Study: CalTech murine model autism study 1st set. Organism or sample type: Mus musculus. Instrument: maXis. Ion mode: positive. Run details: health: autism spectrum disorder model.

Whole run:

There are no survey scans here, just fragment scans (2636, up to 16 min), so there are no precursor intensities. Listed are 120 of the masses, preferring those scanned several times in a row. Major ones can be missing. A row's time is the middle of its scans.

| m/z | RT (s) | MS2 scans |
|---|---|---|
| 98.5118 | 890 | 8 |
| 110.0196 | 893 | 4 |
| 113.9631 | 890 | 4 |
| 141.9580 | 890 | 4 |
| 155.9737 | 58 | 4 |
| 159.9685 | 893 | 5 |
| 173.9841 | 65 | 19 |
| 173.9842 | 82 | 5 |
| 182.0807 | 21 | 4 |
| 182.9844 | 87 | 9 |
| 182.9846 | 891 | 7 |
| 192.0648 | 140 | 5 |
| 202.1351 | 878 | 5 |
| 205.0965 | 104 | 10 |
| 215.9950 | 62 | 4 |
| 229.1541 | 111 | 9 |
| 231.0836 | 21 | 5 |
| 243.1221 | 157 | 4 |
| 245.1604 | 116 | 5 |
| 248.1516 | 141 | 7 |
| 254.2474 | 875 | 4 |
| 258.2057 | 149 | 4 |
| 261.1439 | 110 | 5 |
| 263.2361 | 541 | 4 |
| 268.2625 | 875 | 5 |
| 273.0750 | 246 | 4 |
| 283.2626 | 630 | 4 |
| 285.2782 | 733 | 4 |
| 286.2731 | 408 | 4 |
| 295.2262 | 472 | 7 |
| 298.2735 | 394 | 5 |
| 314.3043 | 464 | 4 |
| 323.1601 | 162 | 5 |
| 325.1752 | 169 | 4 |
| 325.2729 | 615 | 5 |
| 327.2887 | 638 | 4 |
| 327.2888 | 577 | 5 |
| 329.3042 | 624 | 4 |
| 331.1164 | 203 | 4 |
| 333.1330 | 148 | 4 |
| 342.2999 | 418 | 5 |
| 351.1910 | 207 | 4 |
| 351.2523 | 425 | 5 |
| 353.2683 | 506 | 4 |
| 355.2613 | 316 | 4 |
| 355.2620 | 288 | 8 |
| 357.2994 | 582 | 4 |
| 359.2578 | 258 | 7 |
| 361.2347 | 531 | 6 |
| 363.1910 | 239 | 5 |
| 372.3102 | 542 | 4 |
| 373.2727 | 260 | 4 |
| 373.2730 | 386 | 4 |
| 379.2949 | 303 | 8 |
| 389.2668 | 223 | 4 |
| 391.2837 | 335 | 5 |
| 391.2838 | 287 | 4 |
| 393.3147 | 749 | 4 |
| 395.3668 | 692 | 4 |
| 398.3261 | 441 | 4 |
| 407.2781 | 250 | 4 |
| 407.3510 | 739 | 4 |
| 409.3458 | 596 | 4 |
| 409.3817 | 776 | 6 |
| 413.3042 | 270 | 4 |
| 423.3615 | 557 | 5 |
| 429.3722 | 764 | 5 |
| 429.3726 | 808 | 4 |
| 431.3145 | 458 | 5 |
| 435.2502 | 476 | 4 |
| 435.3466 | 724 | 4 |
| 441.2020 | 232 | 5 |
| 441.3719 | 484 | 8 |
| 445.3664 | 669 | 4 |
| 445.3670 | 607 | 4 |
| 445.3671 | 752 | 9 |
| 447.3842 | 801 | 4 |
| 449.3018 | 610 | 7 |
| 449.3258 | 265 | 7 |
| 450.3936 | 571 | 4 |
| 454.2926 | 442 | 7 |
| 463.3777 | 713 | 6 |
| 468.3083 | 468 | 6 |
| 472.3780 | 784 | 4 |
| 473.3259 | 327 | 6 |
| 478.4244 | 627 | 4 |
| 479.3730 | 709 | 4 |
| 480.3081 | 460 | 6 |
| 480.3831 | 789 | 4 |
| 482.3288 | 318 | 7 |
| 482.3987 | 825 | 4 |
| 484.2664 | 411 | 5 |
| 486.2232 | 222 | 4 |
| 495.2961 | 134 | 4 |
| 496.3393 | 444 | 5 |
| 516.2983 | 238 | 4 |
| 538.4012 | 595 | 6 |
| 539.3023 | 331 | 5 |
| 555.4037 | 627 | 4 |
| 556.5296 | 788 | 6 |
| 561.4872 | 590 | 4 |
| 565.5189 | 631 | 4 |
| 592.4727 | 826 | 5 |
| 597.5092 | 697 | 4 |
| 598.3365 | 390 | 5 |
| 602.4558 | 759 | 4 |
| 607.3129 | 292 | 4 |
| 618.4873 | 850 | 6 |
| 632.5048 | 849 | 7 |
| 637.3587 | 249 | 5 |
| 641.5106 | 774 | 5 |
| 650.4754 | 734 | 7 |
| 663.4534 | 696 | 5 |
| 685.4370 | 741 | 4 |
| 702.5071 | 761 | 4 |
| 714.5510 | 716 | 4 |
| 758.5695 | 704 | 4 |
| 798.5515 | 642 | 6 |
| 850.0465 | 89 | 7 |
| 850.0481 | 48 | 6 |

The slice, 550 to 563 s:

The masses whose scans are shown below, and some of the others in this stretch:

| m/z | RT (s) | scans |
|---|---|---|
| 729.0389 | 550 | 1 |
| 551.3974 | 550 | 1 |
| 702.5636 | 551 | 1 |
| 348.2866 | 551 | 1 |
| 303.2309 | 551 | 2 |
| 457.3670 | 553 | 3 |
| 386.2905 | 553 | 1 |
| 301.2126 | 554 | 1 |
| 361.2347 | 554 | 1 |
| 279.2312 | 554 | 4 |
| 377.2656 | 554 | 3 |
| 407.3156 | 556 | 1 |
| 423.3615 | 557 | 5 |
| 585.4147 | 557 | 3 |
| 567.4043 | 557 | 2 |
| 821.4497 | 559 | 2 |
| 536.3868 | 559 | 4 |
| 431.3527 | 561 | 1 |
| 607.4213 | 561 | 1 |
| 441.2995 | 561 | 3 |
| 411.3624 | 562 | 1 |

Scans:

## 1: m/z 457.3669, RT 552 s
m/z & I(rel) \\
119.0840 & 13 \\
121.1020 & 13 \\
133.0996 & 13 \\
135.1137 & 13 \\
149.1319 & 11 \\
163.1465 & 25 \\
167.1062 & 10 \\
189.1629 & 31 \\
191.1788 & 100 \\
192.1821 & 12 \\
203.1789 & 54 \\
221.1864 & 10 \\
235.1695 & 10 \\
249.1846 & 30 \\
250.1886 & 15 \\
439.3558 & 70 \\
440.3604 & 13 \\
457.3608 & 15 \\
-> Precursor loses H2O to 439.3558. Tentatively Oleanolic acid, CC1(C)CCC2(C(=O)O)CCC3(C)C(=CCC4C5(C)CCC(O)C(C)(C)C5CCC43C)C2C1 or a related isomer (C30H48O3, [M+H]+).
Structure candidates for C30H48O3 [M+H]+, most likely first:
- Oleanolic acid, CC1(C)CCC2(C(=O)O)CCC3(C)C(=CCC4C5(C)CCC(O)C(C)(C)C5CCC43C)C2C1: 0.20
- Ursolic acid, CC1CCC2(C(=O)O)CCC3(C)C(=CCC4C5(C)CCC(O)C(C)(C)C5CCC43C)C2C1C: 0.12
- Katonic acid, CC1(C(=O)O)CCC2(C)CCC3(C)C(=CCC4C5(C)CCC(O)C(C)(C)C5CCC43C)C2C1: 0.07
- Ursolic acid (Malol), CC1CC(C(=O)O)C2CCC3(C)C(=CCC4C5(C)CCC(O)C(C)(C)C5CCC43C)C2C1C: 0.05
- Oleanolic Acid (Caryophyllin), CC1(C)CC(C(=O)O)C2CCC3(C)C(=CCC4C5(C)CCC(O)C(C)(C)C5CCC43C)C2C1: 0.05
- not listed: 0.51

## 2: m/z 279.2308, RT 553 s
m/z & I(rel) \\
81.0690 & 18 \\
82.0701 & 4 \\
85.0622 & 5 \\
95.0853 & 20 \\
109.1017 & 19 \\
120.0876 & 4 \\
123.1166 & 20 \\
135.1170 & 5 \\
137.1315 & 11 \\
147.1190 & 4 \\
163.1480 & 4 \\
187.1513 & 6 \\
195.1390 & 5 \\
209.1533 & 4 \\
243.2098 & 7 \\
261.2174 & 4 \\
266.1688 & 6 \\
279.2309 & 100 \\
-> Precursor loses 2 H2O to 243.2098. Composition C18H31O2+; not identified further.

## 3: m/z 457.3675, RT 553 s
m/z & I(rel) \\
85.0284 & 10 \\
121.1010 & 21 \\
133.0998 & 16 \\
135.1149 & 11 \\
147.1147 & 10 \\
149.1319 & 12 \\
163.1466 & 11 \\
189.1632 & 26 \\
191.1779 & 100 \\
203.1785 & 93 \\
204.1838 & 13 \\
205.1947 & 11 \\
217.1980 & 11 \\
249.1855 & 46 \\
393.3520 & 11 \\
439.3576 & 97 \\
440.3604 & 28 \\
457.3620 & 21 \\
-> Precursor loses H2O to 439.3576, CH2O2 + H2O to 393.3520. Composition C30H49O3+; not identified further. This scan alone may not settle the call.
Structure candidates for C30H48O3 [M+H]+, most likely first:
- Oleanolic acid, CC1(C)CCC2(C(=O)O)CCC3(C)C(=CCC4C5(C)CCC(O)C(C)(C)C5CCC43C)C2C1: 0.23
- Betulinic Acid, C=C(C)C1CCC2(C(=O)O)CCC3(C)C(CCC4C5(C)CCC(O)C(C)(C)C5CCC43C)C12: 0.03
- Katonic acid, CC1(C(=O)O)CCC2(C)CCC3(C)C(=CCC4C5(C)CCC(O)C(C)(C)C5CCC43C)C2C1: 0.03
- not listed: 0.71

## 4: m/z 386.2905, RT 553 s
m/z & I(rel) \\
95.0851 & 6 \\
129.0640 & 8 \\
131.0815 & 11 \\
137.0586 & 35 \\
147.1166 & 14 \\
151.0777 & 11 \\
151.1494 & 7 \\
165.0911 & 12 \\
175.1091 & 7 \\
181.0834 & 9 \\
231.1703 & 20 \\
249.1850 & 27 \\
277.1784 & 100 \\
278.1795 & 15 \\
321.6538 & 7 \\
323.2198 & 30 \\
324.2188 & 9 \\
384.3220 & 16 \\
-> Best ion formula, uncertain: C21H40NO5+. This spectrum alone may not be enough to confirm it. Much of the strong signal is not assigned to this ion.

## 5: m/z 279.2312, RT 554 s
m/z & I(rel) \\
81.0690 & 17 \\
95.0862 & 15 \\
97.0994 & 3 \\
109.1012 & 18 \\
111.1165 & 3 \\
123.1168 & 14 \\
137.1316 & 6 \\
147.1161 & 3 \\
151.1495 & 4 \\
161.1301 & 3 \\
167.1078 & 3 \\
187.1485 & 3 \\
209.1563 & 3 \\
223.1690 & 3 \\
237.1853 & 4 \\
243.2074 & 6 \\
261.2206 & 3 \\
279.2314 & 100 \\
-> Precursor loses H2O to 261.2206, C4H8 to 223.1690. Likely the lipid FA 18:3 (C18H30O2, [M+H]+).

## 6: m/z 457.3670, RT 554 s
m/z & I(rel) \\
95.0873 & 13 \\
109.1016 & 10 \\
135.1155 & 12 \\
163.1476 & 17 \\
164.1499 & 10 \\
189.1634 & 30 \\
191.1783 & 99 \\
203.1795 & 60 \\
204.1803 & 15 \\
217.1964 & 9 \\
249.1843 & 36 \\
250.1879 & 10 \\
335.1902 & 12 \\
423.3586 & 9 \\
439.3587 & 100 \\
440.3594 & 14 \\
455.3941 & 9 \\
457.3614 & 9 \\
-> Composition C30H49O3+; not identified further. Class: Prenol lipids.
Structure candidates for C30H48O3 [M+H]+, most likely first:
- Ursolic acid (Malol), CC1CC(C(=O)O)C2CCC3(C)C(=CCC4C5(C)CCC(O)C(C)(C)C5CCC43C)C2C1C: 0.12
- Katonic acid, CC1(C(=O)O)CCC2(C)CCC3(C)C(=CCC4C5(C)CCC(O)C(C)(C)C5CCC43C)C2C1: 0.07
- Oleanolic acid, CC1(C)CCC2(C(=O)O)CCC3(C)C(=CCC4C5(C)CCC(O)C(C)(C)C5CCC43C)C2C1: 0.04
- Maprounic acid b805169k075, CC1CCC2(C)CCC3(C)C(=CCC4C5(C)CCC(O)C(C)(C)C5CCC43C)C2C1C(=O)O: 0.03
- not listed: 0.74

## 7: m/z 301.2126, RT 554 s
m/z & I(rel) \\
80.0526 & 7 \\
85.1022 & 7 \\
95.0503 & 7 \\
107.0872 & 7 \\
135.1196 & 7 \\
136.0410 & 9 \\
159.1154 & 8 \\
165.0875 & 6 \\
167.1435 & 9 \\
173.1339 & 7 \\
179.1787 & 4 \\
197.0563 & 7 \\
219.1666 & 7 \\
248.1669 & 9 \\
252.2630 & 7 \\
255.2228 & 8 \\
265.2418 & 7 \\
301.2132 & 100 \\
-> Elutes with scan 5, and the two masses fit one molecule, C18H30O2, as [M+H]+ there and [M+Na]+ here. So this ion is probably C18H30NaO2+.

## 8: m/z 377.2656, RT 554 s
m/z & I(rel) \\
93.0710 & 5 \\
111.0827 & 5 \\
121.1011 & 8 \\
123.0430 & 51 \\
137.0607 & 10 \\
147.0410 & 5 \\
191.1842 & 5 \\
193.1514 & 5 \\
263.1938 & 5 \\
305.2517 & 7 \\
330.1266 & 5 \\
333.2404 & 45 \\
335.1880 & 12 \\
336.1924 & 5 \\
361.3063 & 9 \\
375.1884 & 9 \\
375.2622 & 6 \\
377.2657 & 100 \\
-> Tentatively the lipid MG 18:2 (C21H38O4, [M+Na]+).

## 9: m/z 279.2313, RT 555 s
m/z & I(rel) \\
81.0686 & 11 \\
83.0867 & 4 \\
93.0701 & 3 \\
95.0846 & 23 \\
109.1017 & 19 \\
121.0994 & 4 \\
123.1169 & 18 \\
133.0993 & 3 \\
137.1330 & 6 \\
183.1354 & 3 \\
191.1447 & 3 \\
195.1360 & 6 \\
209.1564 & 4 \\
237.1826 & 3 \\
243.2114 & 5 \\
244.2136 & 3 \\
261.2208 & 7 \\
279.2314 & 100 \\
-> Precursor loses H2O to 261.2208. Composition C18H31O2+; not identified further. This scan alone may not settle the call.

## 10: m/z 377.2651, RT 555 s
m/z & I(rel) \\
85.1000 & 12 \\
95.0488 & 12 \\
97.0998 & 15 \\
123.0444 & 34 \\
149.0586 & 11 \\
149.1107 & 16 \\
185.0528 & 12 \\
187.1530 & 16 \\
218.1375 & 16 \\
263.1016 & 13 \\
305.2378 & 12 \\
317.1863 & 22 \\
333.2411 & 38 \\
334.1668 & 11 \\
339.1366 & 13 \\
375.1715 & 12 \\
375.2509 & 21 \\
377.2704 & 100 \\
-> By mass alone: 123.0444 C7H7O2+, 95.0488 C6H7O+.

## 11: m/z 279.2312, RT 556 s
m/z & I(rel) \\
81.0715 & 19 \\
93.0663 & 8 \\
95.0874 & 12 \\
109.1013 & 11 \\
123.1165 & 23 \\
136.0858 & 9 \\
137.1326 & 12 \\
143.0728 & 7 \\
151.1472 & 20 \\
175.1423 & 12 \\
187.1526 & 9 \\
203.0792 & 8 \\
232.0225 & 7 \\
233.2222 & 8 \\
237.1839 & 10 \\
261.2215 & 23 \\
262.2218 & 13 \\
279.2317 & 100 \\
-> Precursor loses H2O to 261.2215, C3H6 to 237.1839. Composition C18H31O2+; not identified further.

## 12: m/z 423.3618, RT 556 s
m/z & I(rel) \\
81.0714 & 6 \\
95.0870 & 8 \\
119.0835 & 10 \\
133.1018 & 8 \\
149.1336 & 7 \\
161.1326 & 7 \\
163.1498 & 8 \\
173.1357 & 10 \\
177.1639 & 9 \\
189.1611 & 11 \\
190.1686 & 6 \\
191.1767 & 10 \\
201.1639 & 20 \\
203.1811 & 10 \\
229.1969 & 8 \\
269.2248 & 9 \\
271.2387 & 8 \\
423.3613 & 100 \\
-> Composition C30H47O+; not identified further.

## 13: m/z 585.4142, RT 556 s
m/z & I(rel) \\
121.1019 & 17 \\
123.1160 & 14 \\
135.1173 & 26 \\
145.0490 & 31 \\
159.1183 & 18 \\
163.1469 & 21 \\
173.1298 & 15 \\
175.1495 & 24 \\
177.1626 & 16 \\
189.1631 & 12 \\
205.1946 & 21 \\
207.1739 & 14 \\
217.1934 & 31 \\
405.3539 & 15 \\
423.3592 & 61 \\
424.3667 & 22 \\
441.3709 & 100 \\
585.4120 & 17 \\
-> Best ion formula, uncertain: C36H57O6+.

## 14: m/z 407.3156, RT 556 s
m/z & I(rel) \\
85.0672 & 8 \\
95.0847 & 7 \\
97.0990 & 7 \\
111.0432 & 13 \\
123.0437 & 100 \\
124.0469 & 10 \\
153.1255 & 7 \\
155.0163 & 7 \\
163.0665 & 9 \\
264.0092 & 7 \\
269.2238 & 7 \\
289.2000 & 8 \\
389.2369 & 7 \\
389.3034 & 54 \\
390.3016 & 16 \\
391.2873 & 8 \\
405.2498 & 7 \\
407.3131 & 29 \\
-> Precursor loses H2O to 389.3034. Ion C25H43O4+, likely [M+H]+ of C25H42O4; structure open.

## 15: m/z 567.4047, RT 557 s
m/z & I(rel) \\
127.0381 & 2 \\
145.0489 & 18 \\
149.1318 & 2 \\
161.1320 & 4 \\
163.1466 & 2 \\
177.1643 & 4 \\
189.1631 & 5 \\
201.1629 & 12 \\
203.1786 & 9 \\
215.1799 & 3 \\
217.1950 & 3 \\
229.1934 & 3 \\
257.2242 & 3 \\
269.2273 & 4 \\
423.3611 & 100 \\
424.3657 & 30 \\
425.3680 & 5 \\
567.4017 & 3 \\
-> Best ion formula, uncertain: C36H55O5+.
Structure candidates for C36H56O6 [M+H-H2O]+, most likely first:
- CC1=C(O)C(=O)CC(OC2CC(C)(C)CC3C4=CCC5C6(C)CCC(O)C(C)(CO)C6CCC5(C)C4(C)CCC23C)O1: 0.14
- not listed: 0.86

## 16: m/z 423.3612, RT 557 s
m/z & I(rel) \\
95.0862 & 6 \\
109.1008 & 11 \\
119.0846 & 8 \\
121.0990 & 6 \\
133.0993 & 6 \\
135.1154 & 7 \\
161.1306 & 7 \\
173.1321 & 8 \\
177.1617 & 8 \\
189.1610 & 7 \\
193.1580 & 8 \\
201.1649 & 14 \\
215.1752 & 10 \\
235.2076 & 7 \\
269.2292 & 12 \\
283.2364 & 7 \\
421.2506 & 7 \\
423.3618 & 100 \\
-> Composition C30H47O+; not identified further. This scan alone may not settle the call.

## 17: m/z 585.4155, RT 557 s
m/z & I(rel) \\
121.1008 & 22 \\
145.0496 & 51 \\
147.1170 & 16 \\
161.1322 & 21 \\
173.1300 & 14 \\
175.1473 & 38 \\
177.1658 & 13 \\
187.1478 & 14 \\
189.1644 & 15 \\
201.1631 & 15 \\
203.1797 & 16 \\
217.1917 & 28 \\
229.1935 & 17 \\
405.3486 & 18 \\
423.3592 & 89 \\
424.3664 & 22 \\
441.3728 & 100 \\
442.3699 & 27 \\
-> Best ion formula, uncertain: C36H57O6+.

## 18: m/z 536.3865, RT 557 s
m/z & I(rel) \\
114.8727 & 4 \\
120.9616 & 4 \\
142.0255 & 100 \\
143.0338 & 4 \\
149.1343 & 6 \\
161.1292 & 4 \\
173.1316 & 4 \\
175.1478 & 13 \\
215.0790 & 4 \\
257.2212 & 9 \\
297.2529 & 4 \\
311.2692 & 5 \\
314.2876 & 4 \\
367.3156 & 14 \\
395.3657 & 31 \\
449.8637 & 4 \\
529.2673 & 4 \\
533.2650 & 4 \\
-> Precursor loses C2H8NO4P to 395.3657. Best ion formula, uncertain: C31H55NO4P+.

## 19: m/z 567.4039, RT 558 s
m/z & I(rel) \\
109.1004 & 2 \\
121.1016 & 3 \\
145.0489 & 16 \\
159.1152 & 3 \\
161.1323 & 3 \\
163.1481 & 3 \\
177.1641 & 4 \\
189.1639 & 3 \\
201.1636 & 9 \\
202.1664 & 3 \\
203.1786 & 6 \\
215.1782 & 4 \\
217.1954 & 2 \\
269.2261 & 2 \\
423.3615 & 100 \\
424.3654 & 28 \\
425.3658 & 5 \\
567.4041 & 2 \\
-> Best ion formula, uncertain: C36H55O5+. Class: Prenol lipids.
Structure candidates for C36H56O6 [M+H-H2O]+, most likely first:
- CC1=C(O)C(=O)CC(OC2CC(C)(C)CC3C4=CCC5C6(C)CCC(O)C(C)(CO)C6CCC5(C)C4(C)CCC23C)O1: 0.14
- not listed: 0.86

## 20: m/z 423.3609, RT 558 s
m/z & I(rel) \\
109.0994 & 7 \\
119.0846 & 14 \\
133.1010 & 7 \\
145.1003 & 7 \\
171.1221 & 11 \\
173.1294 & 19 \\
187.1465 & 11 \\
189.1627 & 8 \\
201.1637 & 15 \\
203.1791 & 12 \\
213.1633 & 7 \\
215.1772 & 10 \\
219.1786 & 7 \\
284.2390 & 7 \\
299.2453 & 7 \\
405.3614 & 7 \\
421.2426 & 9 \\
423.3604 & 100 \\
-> Best ion formula, uncertain: C30H47O+.

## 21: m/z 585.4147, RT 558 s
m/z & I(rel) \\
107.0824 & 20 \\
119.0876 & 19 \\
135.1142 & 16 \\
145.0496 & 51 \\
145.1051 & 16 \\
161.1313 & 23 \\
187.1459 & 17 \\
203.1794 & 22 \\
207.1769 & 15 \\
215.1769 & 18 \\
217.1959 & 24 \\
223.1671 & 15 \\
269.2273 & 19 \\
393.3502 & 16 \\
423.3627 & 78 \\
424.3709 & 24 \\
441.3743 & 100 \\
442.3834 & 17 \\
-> Precursor loses C6H10O5 to 423.3627. Best ion formula, uncertain: C36H57O6+. This scan alone may not settle the call.

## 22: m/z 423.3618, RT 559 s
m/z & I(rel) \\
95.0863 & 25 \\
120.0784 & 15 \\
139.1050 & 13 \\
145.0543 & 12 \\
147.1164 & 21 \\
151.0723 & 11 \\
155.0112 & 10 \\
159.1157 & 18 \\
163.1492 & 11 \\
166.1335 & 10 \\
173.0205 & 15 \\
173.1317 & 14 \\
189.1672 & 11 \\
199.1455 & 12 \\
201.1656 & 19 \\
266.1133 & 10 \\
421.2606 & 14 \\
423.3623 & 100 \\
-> Best ion formula, uncertain: C30H47O+.

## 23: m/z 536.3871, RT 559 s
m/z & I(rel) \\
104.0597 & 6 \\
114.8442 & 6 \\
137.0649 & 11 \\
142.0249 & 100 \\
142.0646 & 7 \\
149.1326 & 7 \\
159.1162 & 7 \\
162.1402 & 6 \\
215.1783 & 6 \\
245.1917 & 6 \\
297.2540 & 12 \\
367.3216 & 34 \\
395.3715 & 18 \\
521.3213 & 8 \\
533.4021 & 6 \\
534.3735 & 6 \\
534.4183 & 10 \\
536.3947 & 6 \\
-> Best ion formula, uncertain: C31H55NO4P+. This scan alone may not settle the call.

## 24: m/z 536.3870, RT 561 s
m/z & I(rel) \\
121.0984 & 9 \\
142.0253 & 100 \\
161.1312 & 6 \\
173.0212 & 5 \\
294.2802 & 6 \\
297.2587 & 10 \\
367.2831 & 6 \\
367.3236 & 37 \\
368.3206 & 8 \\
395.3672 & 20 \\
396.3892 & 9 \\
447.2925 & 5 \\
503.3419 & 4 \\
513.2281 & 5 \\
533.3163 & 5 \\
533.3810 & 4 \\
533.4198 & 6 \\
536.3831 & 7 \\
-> Precursor loses C2H8NO4P to 395.3672. Best ion formula, uncertain: C31H55NO4P+. This scan alone may not settle the call.

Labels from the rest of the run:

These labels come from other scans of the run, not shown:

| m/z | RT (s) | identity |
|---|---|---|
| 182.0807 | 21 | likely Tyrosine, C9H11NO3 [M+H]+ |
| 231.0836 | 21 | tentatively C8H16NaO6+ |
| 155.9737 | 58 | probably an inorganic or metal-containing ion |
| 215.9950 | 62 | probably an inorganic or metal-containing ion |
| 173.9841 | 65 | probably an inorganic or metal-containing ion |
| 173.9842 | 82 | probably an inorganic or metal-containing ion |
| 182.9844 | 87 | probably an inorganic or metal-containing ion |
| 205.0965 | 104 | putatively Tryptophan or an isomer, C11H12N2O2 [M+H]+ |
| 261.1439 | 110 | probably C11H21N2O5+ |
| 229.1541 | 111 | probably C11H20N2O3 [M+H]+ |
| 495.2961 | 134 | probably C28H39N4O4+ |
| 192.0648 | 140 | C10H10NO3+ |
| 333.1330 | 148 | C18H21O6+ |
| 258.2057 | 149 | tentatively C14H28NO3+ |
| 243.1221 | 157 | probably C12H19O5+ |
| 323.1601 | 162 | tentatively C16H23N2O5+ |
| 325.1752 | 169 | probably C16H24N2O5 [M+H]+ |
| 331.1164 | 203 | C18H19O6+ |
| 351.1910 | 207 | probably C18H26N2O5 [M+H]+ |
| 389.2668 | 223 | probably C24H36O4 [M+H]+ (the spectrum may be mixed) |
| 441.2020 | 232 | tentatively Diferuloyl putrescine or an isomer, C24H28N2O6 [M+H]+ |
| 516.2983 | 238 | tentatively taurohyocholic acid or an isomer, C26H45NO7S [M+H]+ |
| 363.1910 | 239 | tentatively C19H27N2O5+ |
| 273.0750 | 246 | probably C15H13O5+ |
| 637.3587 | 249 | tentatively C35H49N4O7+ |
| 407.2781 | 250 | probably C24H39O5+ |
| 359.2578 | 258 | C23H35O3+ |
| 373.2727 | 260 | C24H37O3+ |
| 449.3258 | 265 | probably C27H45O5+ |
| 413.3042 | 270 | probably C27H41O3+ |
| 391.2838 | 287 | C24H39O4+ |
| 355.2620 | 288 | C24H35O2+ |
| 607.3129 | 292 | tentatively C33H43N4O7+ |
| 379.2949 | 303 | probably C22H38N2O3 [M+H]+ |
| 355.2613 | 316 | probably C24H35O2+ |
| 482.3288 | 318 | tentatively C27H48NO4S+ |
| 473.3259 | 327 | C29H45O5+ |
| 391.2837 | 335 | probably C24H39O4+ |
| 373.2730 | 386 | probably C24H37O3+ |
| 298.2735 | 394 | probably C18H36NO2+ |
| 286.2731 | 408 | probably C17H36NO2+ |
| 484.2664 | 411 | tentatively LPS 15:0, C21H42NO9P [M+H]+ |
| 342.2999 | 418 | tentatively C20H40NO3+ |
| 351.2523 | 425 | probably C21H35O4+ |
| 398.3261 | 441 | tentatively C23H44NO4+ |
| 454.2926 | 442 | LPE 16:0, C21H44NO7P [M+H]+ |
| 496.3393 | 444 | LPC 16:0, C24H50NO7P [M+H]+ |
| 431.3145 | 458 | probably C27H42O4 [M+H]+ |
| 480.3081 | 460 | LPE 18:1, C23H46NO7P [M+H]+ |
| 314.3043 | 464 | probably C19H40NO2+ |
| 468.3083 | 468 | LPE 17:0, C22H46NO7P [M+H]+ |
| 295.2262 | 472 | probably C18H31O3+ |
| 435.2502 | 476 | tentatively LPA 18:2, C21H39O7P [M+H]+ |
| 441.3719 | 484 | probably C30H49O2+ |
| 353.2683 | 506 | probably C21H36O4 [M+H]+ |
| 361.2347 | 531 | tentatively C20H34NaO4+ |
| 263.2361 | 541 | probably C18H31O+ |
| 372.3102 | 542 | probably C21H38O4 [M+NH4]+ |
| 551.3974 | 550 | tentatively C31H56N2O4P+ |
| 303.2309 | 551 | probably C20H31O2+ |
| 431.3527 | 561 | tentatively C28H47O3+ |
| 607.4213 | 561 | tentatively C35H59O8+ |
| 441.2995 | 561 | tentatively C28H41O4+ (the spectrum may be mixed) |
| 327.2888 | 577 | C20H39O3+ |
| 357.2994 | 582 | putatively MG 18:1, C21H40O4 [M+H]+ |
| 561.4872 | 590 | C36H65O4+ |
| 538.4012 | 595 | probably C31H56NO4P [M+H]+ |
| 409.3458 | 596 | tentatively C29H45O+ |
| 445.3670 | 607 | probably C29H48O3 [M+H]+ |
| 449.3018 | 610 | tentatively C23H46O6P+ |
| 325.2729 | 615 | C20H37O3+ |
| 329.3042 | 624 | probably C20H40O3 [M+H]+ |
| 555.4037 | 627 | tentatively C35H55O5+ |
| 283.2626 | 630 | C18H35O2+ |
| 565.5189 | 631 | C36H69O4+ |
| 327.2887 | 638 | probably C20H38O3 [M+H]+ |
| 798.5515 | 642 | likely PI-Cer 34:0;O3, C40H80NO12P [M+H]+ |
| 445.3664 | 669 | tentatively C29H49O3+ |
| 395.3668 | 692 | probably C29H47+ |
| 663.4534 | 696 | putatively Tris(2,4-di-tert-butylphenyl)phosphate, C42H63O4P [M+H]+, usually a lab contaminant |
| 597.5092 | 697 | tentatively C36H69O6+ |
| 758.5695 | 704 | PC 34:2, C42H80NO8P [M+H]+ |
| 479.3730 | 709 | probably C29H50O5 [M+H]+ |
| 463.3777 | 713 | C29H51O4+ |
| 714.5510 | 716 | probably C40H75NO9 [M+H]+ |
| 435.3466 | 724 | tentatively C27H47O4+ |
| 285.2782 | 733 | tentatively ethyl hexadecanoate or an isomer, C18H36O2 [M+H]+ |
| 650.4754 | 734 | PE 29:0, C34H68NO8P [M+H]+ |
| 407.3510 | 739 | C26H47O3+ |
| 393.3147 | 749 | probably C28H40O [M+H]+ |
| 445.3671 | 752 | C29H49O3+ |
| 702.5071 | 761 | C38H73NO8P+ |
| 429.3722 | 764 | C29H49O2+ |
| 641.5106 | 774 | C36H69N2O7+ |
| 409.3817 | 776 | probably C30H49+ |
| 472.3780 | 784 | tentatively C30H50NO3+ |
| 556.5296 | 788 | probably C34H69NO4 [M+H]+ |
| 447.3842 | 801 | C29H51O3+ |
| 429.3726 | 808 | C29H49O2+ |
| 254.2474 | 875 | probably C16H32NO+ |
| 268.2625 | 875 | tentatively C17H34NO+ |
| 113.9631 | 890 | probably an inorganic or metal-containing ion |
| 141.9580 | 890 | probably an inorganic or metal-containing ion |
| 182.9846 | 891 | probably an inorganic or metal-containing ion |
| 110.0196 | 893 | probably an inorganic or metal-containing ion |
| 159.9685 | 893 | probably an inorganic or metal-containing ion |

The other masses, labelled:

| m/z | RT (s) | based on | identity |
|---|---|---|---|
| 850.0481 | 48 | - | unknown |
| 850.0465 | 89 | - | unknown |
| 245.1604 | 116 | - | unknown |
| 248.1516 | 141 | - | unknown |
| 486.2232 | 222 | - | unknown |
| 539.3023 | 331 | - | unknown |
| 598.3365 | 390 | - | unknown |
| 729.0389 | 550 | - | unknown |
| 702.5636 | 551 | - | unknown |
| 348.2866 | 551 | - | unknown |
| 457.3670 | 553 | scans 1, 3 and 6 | tentatively Oleanolic acid or an isomer, C30H48O3 [M+H]+ |
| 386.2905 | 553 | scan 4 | tentatively C21H40NO5+ (the spectrum may be mixed) |
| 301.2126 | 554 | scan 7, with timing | probably [M+Na]+ of the molecule that gives 279.2312 (likely FA 18:3) |
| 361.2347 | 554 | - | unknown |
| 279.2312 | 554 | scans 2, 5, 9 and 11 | likely FA 18:3, C18H30O2 [M+H]+ |
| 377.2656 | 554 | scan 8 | tentatively MG 18:2, C21H38O4 [M+Na]+ |
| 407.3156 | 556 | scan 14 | probably C25H42O4 [M+H]+ |
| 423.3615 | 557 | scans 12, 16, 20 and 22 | probably C30H47O+ |
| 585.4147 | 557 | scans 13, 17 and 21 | tentatively C36H57O6+ |
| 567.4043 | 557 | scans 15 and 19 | tentatively C36H55O5+ |
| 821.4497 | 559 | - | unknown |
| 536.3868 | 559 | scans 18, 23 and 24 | tentatively C31H55NO4P+ |
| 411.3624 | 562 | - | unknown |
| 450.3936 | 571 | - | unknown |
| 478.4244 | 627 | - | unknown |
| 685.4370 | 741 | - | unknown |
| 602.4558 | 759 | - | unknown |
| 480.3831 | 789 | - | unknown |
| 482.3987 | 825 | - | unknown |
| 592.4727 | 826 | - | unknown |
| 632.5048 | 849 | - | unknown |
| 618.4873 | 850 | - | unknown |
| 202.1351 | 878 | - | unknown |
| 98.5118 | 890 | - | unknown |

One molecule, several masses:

- At 554 s, 2 masses probably come from one molecule, likely FA 18:3 (C18H30O2): 279.2312 [M+H]+ and 301.2126 [M+Na]+.